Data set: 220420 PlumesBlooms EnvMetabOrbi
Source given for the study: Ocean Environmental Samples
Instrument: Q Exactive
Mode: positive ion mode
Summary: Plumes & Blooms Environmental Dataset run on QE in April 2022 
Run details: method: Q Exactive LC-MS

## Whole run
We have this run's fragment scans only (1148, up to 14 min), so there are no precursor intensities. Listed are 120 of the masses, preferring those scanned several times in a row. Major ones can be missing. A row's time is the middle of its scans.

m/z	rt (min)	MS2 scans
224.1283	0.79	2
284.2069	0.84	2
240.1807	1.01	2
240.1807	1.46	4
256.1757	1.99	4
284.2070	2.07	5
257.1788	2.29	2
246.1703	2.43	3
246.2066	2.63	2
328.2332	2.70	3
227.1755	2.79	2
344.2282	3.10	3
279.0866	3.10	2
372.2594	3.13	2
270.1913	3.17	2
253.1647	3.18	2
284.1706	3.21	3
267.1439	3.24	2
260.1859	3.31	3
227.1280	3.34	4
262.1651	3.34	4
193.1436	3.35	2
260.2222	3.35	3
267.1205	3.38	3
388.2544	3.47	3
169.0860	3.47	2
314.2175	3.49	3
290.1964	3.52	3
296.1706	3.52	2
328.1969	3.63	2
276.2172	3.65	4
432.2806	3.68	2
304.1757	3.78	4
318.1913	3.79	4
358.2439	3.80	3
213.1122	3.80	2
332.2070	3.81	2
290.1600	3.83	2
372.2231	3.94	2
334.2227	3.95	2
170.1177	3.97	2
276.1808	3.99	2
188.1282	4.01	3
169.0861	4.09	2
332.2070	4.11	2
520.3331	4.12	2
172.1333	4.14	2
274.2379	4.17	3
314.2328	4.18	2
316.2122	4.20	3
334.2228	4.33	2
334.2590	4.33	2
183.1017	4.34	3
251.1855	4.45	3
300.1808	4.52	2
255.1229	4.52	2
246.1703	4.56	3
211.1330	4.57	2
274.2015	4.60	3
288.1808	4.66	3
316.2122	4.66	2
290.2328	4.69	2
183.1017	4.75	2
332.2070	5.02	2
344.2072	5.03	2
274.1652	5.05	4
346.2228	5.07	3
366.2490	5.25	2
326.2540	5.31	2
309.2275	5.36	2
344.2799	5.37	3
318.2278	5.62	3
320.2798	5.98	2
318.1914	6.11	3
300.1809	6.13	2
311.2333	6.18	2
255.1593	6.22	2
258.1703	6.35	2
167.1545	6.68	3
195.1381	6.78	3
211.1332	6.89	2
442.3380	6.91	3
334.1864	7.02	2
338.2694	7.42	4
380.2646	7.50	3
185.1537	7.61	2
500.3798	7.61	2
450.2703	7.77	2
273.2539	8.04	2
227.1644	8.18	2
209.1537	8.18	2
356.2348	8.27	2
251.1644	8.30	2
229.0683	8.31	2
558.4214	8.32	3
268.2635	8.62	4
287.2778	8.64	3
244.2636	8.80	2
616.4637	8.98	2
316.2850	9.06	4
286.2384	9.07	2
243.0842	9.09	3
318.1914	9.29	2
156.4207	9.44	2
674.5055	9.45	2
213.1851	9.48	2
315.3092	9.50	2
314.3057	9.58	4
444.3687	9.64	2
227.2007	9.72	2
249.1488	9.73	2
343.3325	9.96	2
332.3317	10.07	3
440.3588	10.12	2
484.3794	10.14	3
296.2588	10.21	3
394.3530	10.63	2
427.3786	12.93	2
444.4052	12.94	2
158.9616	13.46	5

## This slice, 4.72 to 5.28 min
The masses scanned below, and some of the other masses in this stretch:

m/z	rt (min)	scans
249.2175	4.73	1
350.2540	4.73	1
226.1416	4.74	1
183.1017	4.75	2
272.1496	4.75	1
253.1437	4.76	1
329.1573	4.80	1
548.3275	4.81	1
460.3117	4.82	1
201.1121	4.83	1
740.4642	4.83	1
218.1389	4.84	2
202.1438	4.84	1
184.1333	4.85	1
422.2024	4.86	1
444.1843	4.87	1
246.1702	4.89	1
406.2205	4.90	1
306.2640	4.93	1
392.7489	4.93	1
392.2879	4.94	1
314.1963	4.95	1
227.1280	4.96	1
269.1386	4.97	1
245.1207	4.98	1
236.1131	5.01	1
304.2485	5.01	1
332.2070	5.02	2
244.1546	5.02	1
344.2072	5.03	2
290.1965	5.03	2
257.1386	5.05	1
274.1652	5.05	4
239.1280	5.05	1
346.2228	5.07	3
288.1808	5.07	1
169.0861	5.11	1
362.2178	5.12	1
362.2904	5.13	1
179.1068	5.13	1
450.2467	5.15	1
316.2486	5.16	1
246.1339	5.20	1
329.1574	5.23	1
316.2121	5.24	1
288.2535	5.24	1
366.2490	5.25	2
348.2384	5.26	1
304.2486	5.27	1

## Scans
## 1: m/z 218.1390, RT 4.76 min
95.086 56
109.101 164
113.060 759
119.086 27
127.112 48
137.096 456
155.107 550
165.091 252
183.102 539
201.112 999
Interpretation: Composition C10H20NO4+; not identified further.
Peaks:
  95.086 C7H11+ loss of C3H9NO4
  109.101 C8H13+ loss of C2H7NO4
  113.060 C6H9O2+ loss of C4H11NO2
  127.112 C8H15O+ loss of C2H5NO3
  137.096 C9H13O+
  155.107 C9H15O2+ loss of CH5NO2
  165.091 C10H13O2+ loss of 2 H2O + NH3
  183.102 C10H15O3+ loss of H2O + NH3
  201.112 C10H17O4+ loss of NH3

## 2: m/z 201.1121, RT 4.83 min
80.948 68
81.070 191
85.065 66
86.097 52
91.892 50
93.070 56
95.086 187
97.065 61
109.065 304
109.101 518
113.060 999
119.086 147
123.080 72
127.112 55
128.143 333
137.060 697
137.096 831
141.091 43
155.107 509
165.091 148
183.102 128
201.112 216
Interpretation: Ion C10H17O4+, likely [M+H]+ of C10H16O4; structure open.
Peaks:
  81.070 C6H9+ loss of C4H8O4
  85.065 C5H9O+ loss of C5H8O3
  93.070 C7H9+ loss of C3H8O4
  95.086 C7H11+ loss of C3H6O4
  97.065 C6H9O+ loss of C4H8O3
  109.065 C7H9O+ loss of C3H8O3
  109.101 C8H13+ loss of C2H4O4
  113.060 C6H9O2+ loss of C4H8O2
  119.086 C9H11+
  127.112 C8H15O+ loss of C2H2O3
  137.060 C8H9O2+
  137.096 C9H13O+ loss of CH2O2 + H2O
  141.091 C8H13O2+ loss of C2H4O2
  155.107 C9H15O2+ loss of CH2O2
  165.091 C10H13O2+ loss of 2 H2O
  183.102 C10H15O3+ loss of H2O
  201.112 C10H17O4+ (precursor)

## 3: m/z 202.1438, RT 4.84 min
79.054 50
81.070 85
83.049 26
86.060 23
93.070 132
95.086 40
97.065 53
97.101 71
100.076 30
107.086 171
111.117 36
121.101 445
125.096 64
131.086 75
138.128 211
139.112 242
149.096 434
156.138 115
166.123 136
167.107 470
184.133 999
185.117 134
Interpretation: Composition C10H20NO3+; not identified further.
Peaks:
  79.054 C6H7+
  81.070 C6H9+ loss of C4H11NO3
  93.070 C7H9+
  97.065 C6H9O+ loss of C4H11NO2
  97.101 C7H13+ loss of C3H7NO3
  107.086 C8H11+
  121.101 C9H13+
  125.096 C8H13O+ loss of C2H7NO2
  131.086 C10H11+
  138.128 C9H16N+ loss of CH2O2 + H2O
  139.112 C9H15O+ loss of CH5NO2
  149.096 C10H13O+ loss of 2 H2O + NH3
  156.138 C9H18NO+ loss of CH2O2
  166.123 C10H16NO+ loss of 2 H2O
  167.107 C10H15O2+ loss of H2O + NH3
  184.133 C10H18NO2+ loss of H2O
  185.117 C10H17O3+ loss of NH3

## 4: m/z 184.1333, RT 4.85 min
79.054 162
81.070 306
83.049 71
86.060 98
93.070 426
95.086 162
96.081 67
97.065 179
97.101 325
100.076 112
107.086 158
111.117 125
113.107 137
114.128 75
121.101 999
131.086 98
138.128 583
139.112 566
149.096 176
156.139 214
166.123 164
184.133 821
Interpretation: Composition C10H18NO2+; not identified further.
Peaks:
  79.054 C6H7+ loss of C4H11NO2
  81.070 C6H9+ loss of C4H9NO2
  83.049 C5H7O+ loss of C5H11NO
  86.060 C4H8NO+ loss of C6H10O
  93.070 C7H9+ loss of C3H9NO2
  95.086 C7H11+ loss of C3H7NO2
  96.081 C6H10N+ loss of C4H8O2
  97.065 C6H9O+ loss of C4H9NO
  97.101 C7H13+ loss of C3H5NO2
  100.076 C5H10NO+ loss of C5H8O
  107.086 C8H11+ loss of C2H7NO2
  111.117 C8H15+ loss of C2H3NO2
  114.128 C7H16N+ loss of C3H2O2
  121.101 C9H13+ loss of CH5NO2
  131.086 C10H11+ loss of 2 H2O + NH3
  138.128 C9H16N+ loss of CH2O2
  139.112 C9H15O+ loss of CH3NO
  149.096 C10H13O+ loss of H2O + NH3
  156.139 C9H18NO+ loss of CO
  166.123 C10H16NO+ loss of H2O
  184.133 C10H18NO2+ (precursor)

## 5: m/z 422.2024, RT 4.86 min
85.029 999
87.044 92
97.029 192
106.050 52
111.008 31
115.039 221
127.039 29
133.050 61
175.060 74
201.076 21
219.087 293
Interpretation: Tentative composition C18H32NO10+. This ion alone may not settle the call.
Peaks:
  85.029 C4H5O2+
  87.044 C4H7O2+
  97.029 C5H5O2+
  106.050 C3H8NO3+
  115.039 C5H7O3+
  133.050 C5H9O4+
  175.060 C7H11O5+
  219.087 C9H15O6+

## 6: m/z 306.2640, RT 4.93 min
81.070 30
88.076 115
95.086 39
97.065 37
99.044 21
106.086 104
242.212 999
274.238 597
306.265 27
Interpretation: Tentative composition C16H36NO4+.
Peaks:
  88.076 C4H10NO+
  106.086 C4H12NO2+
  242.212 C14H28NO2+
  274.238 C15H32NO3+ loss of CH4O
  306.265 C16H36NO4+ (precursor)

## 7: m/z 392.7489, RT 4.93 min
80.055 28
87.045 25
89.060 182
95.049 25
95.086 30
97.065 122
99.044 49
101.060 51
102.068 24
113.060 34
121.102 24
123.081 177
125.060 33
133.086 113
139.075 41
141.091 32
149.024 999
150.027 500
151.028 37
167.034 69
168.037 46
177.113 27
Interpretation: Fragments with one fitting formula: 133.086 C6H13O3+, 101.060 C5H9O2+, 97.065 C6H9O+, 89.060 C4H9O2+.

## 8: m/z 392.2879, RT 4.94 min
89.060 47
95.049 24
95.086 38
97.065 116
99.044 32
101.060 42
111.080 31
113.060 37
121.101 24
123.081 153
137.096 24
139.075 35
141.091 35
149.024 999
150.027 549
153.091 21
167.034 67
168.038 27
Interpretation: Fragments with one fitting formula: 97.065 C6H9O+.

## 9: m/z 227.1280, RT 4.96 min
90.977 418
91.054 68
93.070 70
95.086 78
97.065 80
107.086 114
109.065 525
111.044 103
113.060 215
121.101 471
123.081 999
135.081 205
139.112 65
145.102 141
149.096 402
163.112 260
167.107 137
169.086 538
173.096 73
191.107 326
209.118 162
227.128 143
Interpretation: Composition C12H19O4+; not identified further.
Peaks:
  91.054 C7H7+ loss of C5H12O4
  93.070 C7H9+ loss of C5H10O4
  95.086 C7H11+ loss of C5H8O4
  97.065 C6H9O+ loss of C6H10O3
  107.086 C8H11+ loss of C4H8O4
  109.065 C7H9O+ loss of C5H10O3
  111.044 C6H7O2+ loss of C6H12O2
  113.060 C6H9O2+ loss of C6H10O2
  121.101 C9H13+ loss of C3H6O4
  135.081 C9H11O+ loss of C3H8O3
  139.112 C9H15O+ loss of C3H4O3
  145.102 C11H13+
  149.096 C10H13O+ loss of C2H6O3
  163.112 C11H15O+ loss of CH2O2 + H2O
  167.107 C10H15O2+ loss of C2H4O2
  169.086 C9H13O3+ loss of C3H6O
  173.096 C12H13O+ loss of 3 H2O
  191.107 C12H15O2+ loss of 2 H2O
  209.118 C12H17O3+ loss of H2O
  227.128 C12H19O4+ (precursor)

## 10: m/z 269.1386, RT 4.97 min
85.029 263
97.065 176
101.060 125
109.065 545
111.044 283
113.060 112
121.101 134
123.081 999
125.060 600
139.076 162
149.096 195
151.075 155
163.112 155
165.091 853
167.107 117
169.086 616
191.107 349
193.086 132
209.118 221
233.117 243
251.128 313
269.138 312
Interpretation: Composition C14H21O5+; not identified further.
Peaks:
  85.029 C4H5O2+ loss of C10H16O3
  97.065 C6H9O+ loss of C8H12O4
  101.060 C5H9O2+ loss of C9H12O3
  109.065 C7H9O+ loss of C7H12O4
  111.044 C6H7O2+ loss of C8H14O3
  113.060 C6H9O2+ loss of C8H12O3
  121.101 C9H13+ loss of C5H8O5
  125.060 C7H9O2+ loss of C7H12O3
  139.076 C8H11O2+ loss of C6H10O3
  149.096 C10H13O+ loss of C4H8O4
  151.075 C9H11O2+ loss of C5H10O3
  163.112 C11H15O+ loss of C3H6O4
  165.091 C10H13O2+ loss of C4H8O3
  167.107 C10H15O2+ loss of C4H6O3
  169.086 C9H13O3+ loss of C5H8O2
  191.107 C12H15O2+ loss of C2H6O3
  193.086 C11H13O3+ loss of C3H8O2
  209.118 C12H17O3+ loss of C2H4O2
  233.117 C14H17O3+ loss of 2 H2O
  251.128 C14H19O4+ loss of H2O
  269.138 C14H21O5+ (precursor)

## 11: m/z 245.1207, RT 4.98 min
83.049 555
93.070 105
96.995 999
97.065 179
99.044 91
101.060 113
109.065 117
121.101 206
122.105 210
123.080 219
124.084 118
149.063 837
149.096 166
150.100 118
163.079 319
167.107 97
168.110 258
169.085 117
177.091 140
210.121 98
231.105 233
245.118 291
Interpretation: Ranked ion formulas (unconfirmed): C12H21O3S+, score 0.59. Under C12H21O3S+: assigned product ions: 231.105 C11H19O3S+, 177.091 C11H13O2+, 169.085 C9H13O3+, 167.107 C10H15O2+, 163.079 C7H15O2S+, 149.096 C10H13O+, 149.063 C6H13O2S+, 121.101 C9H13+, 109.065 C7H9O+, 101.060 C5H9O2+, 99.044 C5H7O2+, 97.065 C6H9O+, 96.995 CH5O3S+, 93.070 C7H9+, 83.049 C5H7O+.

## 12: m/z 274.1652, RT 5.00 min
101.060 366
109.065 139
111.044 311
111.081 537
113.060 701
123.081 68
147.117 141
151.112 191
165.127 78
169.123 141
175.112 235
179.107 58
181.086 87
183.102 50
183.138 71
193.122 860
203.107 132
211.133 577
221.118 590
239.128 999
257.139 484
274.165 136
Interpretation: Composition C13H24NO5+; not identified further.
Peaks:
  101.060 C5H9O2+ loss of C8H15NO3
  109.065 C7H9O+ loss of C6H15NO4
  111.044 C6H7O2+ loss of C7H17NO3
  111.081 C7H11O+ loss of C6H13NO4
  113.060 C6H9O2+ loss of C7H15NO3
  147.117 C11H15+
  151.112 C10H15O+ loss of C3H9NO4
  165.127 C11H17O+ loss of C2H7NO4
  169.123 C10H17O2+ loss of C3H7NO3
  175.112 C12H15O+
  179.107 C11H15O2+
  181.086 C10H13O3+
  183.102 C10H15O3+ loss of C3H9NO2
  183.138 C11H19O2+ loss of C2H5NO3
  193.122 C12H17O2+
  203.107 C13H15O2+
  211.133 C12H19O3+ loss of CH5NO2
  221.118 C13H17O3+ loss of 2 H2O + NH3
  239.128 C13H19O4+ loss of H2O + NH3
  257.139 C13H21O5+ loss of NH3
  274.165 C13H24NO5+ (precursor)

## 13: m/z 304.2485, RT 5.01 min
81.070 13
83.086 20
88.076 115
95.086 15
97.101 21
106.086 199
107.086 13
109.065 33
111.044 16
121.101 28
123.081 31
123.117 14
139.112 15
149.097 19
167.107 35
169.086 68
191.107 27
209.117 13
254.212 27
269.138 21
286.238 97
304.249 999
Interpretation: Composition C16H34NO4+; not identified further.
Chance of each structure for C16H33NO4 [M+H]+:
  0.10 12-[bis(2-hydroxyethyl)amino]dodecanoic acid, O=C(O)CCCCCCCCCCCN(CCO)CCO
  0.04 O=C(CCCCCCCCCCCO)N(CCO)CCO (in silico)
  0.86 none of these
Peaks:
  81.070 C6H9+
  83.086 C6H11+
  88.076 C4H10NO+
  95.086 C7H11+
  97.101 C7H13+
  106.086 C4H12NO2+ loss of C12H22O2
  107.086 C8H11+
  109.065 C7H9O+
  111.044 C6H7O2+
  121.101 C9H13+
  123.117 C9H15+
  139.112 C9H15O+
  149.097 C10H13O+
  167.107 C10H15O2+
  254.212 C15H28NO2+
  286.238 C16H32NO3+ loss of H2O
  304.249 C16H34NO4+ (precursor)

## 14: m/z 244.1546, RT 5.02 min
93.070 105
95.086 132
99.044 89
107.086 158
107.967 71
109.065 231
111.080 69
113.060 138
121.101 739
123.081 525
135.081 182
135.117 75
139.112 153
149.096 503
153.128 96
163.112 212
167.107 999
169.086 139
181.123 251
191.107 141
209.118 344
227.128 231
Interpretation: Composition C12H22NO4+; not identified further.
Peaks:
  93.070 C7H9+ loss of C5H13NO4
  95.086 C7H11+ loss of C5H11NO4
  99.044 C5H7O2+ loss of C7H15NO2
  107.086 C8H11+ loss of C4H11NO4
  109.065 C7H9O+ loss of C5H13NO3
  111.080 C7H11O+ loss of C5H11NO3
  113.060 C6H9O2+ loss of C6H13NO2
  121.101 C9H13+ loss of C3H9NO4
  135.081 C9H11O+
  135.117 C10H15+ loss of C2H7NO4
  139.112 C9H15O+ loss of C3H7NO3
  149.096 C10H13O+
  153.128 C10H17O+ loss of C2H5NO3
  163.112 C11H15O+
  167.107 C10H15O2+ loss of C2H7NO2
  169.086 C9H13O3+ loss of C3H9NO
  181.123 C11H17O2+ loss of CH5NO2
  191.107 C12H15O2+ loss of 2 H2O + NH3
  209.118 C12H17O3+ loss of H2O + NH3
  227.128 C12H19O4+ loss of NH3

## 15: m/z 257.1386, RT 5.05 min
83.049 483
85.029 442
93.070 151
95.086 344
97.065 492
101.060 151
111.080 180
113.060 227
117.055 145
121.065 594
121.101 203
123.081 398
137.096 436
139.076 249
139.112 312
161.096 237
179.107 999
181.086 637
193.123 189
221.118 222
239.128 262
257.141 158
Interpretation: Composition C13H21O5+; not identified further.
Peaks:
  83.049 C5H7O+ loss of C8H14O4
  85.029 C4H5O2+ loss of C9H16O3
  93.070 C7H9+ loss of C6H12O5
  95.086 C7H11+ loss of C6H10O5
  97.065 C6H9O+ loss of C7H12O4
  101.060 C5H9O2+ loss of C8H12O3
  111.080 C7H11O+ loss of C6H10O4
  113.060 C6H9O2+ loss of C7H12O3
  117.055 C5H9O3+ loss of C8H12O2
  121.065 C8H9O+ loss of C5H12O4
  121.101 C9H13+ loss of C4H8O5
  137.096 C9H13O+ loss of C4H8O4
  139.076 C8H11O2+ loss of C5H10O3
  139.112 C9H15O+ loss of C4H6O4
  161.096 C11H13O+
  179.107 C11H15O2+ loss of C2H6O3
  181.086 C10H13O3+ loss of C3H8O2
  193.123 C12H17O2+ loss of CH2O2 + H2O
  221.118 C13H17O3+ loss of 2 H2O
  239.128 C13H19O4+ loss of H2O
  257.141 C13H21O5+ (precursor)

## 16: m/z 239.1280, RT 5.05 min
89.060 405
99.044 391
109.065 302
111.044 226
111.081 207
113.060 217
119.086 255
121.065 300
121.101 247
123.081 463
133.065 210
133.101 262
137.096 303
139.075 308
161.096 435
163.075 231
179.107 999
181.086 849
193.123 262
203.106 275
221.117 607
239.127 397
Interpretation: Composition C13H19O4+; not identified further.
Peaks:
  89.060 C4H9O2+ loss of C9H10O2
  99.044 C5H7O2+ loss of C8H12O2
  109.065 C7H9O+ loss of C6H10O3
  111.044 C6H7O2+ loss of C7H12O2
  111.081 C7H11O+ loss of C6H8O3
  113.060 C6H9O2+ loss of C7H10O2
  119.086 C9H11+ loss of C4H8O4
  121.065 C8H9O+ loss of C5H10O3
  121.101 C9H13+ loss of C4H6O4
  133.065 C9H9O+ loss of C4H10O3
  133.101 C10H13+ loss of C3H6O4
  137.096 C9H13O+ loss of C4H6O3
  139.075 C8H11O2+ loss of C5H8O2
  161.096 C11H13O+ loss of C2H6O3
  163.075 C10H11O2+ loss of C3H8O2
  179.107 C11H15O2+ loss of C2H4O2
  181.086 C10H13O3+ loss of C3H6O
  193.123 C12H17O2+ loss of CH2O2
  203.106 C13H15O2+ loss of 2 H2O
  221.117 C13H17O3+ loss of H2O
  239.127 C13H19O4+ (precursor)

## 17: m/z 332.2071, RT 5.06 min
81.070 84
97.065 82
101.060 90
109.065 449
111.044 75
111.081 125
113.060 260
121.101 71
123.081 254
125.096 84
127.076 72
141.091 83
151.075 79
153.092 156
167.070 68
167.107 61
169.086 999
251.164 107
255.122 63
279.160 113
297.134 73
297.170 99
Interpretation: Ion C16H30NO6+, likely [M+NH4]+ of C16H26O6; structure open.
Peaks:
  81.070 C6H9+
  97.065 C6H9O+
  101.060 C5H9O2+
  109.065 C7H9O+
  111.044 C6H7O2+
  111.081 C7H11O+
  113.060 C6H9O2+
  121.101 C9H13+
  125.096 C8H13O+
  127.076 C7H11O2+
  141.091 C8H13O2+ loss of C8H17NO4
  151.075 C9H11O2+
  153.092 C9H13O2+ loss of C7H17NO4
  167.070 C9H11O3+
  167.107 C10H15O2+ loss of C6H15NO4
  169.086 C9H13O3+ loss of C7H17NO3
  251.164 C15H23O3+
  255.122 C13H19O5+
  279.160 C16H23O4+ loss of 2 H2O + NH3
  297.170 C16H25O5+ loss of H2O + NH3

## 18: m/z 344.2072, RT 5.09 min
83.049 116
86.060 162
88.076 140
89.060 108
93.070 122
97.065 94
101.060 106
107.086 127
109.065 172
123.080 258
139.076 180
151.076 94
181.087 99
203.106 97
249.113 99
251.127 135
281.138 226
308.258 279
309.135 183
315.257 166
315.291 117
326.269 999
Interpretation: Tentative composition C17H30NO6+.
Peaks:
  83.049 C5H7O+
  86.060 C4H8NO+
  88.076 C4H10NO+
  89.060 C4H9O2+
  93.070 C7H9+
  97.065 C6H9O+
  101.060 C5H9O2+
  107.086 C8H11+
  109.065 C7H9O+
  139.076 C8H11O2+
  151.076 C9H11O2+ loss of C8H19NO4
  181.087 C10H13O3+ loss of C7H17NO3
  249.113 C14H17O4+
  251.127 C14H19O4+
  281.138 C15H21O5+

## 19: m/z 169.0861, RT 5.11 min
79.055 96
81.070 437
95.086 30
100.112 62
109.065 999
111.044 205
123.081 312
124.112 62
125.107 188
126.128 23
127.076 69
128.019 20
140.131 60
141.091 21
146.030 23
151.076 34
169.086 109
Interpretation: Composition C9H13O3+; not identified further.
Peaks:
  79.055 C6H7+ loss of C3H6O3
  81.070 C6H9+ loss of C3H4O3
  109.065 C7H9O+ loss of C2H4O2
  111.044 C6H7O2+ loss of C3H6O
  127.076 C7H11O2+ loss of C2H2O
  169.086 C9H13O3+ (precursor)

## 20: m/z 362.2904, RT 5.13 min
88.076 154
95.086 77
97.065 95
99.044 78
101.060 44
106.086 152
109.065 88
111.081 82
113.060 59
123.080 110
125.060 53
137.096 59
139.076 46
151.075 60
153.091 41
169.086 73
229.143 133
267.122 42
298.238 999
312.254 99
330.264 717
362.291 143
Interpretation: Composition C19H40NO5+; not identified further.
Peaks:
  88.076 C4H10NO+
  95.086 C7H11+
  97.065 C6H9O+
  99.044 C5H7O2+
  101.060 C5H9O2+
  106.086 C4H12NO2+
  109.065 C7H9O+
  111.081 C7H11O+
  113.060 C6H9O2+
  125.060 C7H9O2+
  137.096 C9H13O+
  139.076 C8H11O2+
  151.075 C9H11O2+
  153.091 C9H13O2+
  169.086 C9H13O3+
  298.238 C17H32NO3+
  312.254 C18H34NO3+
  330.264 C18H36NO4+ loss of CH4O
  362.291 C19H40NO5+ (precursor)

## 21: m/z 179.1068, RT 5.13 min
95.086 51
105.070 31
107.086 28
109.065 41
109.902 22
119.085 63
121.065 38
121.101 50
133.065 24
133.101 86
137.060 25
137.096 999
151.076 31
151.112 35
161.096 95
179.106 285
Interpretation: Composition C11H15O2+; not identified further. Class: Organooxygen compounds.
Peaks:
  95.086 C7H11+ loss of C4H4O2
  109.065 C7H9O+ loss of C4H6O
  119.085 C9H11+ loss of C2H4O2
  121.101 C9H13+ loss of C2H2O2
  133.101 C10H13+ loss of CH2O2
  137.096 C9H13O+ loss of C2H2O
  161.096 C11H13O+ loss of H2O
  179.106 C11H15O2+ (precursor)

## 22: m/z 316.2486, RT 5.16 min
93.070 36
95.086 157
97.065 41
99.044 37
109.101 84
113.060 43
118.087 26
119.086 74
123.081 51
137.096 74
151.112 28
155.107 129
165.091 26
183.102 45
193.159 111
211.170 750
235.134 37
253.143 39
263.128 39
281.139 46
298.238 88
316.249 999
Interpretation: Composition C17H34NO4+; not identified further.
Peaks:
  93.070 C7H9+
  95.086 C7H11+
  97.065 C6H9O+
  99.044 C5H7O2+
  109.101 C8H13+
  113.060 C6H9O2+
  119.086 C9H11+
  137.096 C9H13O+
  155.107 C9H15O2+ loss of C8H19NO2
  211.170 C13H23O2+ loss of C4H11NO2
  298.238 C17H32NO3+ loss of H2O
  316.249 C17H34NO4+ (precursor)

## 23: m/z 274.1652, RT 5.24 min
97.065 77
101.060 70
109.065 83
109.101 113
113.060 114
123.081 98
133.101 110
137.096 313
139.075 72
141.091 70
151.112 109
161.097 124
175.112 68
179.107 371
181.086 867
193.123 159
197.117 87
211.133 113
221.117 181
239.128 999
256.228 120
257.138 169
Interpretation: Composition C13H24NO5+; not identified further.
Peaks:
  97.065 C6H9O+ loss of C7H15NO4
  101.060 C5H9O2+ loss of C8H15NO3
  109.065 C7H9O+ loss of C6H15NO4
  109.101 C8H13+ loss of C5H11NO5
  113.060 C6H9O2+ loss of C7H15NO3
  133.101 C10H13+
  137.096 C9H13O+ loss of C4H11NO4
  139.075 C8H11O2+ loss of C5H13NO3
  141.091 C8H13O2+ loss of C5H11NO3
  151.112 C10H15O+ loss of C3H9NO4
  161.097 C11H13O+
  175.112 C12H15O+
  179.107 C11H15O2+
  181.086 C10H13O3+
  193.123 C12H17O2+
  197.117 C11H17O3+ loss of C2H7NO2
  211.133 C12H19O3+ loss of CH5NO2
  221.117 C13H17O3+ loss of 2 H2O + NH3
  239.128 C13H19O4+ loss of H2O + NH3
  257.138 C13H21O5+ loss of NH3

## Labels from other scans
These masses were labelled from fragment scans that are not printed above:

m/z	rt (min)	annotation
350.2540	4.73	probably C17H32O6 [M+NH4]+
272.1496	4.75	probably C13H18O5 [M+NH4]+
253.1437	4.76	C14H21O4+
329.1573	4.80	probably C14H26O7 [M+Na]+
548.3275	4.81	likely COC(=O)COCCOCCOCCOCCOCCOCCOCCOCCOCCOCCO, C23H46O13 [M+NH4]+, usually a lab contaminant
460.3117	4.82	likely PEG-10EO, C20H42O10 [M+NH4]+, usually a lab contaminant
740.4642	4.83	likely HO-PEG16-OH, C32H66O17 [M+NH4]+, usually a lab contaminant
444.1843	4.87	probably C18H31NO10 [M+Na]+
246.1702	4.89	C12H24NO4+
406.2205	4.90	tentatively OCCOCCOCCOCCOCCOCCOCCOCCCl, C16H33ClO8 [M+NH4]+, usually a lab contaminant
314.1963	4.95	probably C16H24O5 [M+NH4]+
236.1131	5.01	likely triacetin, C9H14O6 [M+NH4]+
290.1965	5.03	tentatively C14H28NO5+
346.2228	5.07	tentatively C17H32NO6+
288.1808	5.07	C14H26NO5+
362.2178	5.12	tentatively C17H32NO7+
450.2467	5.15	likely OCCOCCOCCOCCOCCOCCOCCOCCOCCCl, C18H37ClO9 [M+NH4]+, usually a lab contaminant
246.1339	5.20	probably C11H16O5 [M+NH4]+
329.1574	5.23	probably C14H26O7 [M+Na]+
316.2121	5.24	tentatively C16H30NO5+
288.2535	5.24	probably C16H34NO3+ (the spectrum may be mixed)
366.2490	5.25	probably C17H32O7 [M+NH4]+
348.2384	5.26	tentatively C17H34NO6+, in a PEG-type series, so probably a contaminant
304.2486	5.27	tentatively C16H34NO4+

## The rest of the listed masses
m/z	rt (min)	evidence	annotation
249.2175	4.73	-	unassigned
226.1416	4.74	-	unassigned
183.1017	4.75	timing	probably [M+H-H2O]+ of the molecule that gives 201.1121 (C10H16O4)
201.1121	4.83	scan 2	probably C10H16O4 [M+H]+
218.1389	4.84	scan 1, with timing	probably [M+NH4]+ of the molecule that gives 201.1121 (C10H16O4)
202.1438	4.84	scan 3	C10H20NO3+
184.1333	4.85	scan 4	C10H18NO2+
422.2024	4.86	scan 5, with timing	probably [M+H]+ of the molecule that gives 444.1843 (C18H31NO10)
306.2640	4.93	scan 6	tentatively C16H36NO4+
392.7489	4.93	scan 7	unassigned
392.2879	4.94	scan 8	unassigned
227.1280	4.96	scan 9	C12H19O4+
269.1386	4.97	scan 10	C14H21O5+
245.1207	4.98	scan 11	unassigned
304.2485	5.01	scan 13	C16H34NO4+
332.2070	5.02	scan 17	probably C16H26O6 [M+NH4]+
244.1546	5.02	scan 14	C12H22NO4+
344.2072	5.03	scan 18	tentatively C17H30NO6+
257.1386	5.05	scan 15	C13H21O5+
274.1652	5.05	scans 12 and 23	C13H24NO5+
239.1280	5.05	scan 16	C13H19O4+
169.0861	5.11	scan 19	C9H13O3+
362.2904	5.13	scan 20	C19H40NO5+
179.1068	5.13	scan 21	C11H15O2+
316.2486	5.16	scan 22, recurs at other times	C17H34NO4+ (perhaps background, or a peak's tail)

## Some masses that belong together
- At 4.83 min, 3 masses probably come from one molecule, C10H16O4: 201.1121 [M+H]+, 218.1389 [M+NH4]+ and 183.1017 [M+H-H2O]+.
- At 4.87 min, 2 masses probably come from one molecule, C18H31NO10: 444.1843 [M+Na]+ and 422.2024 [M+H]+.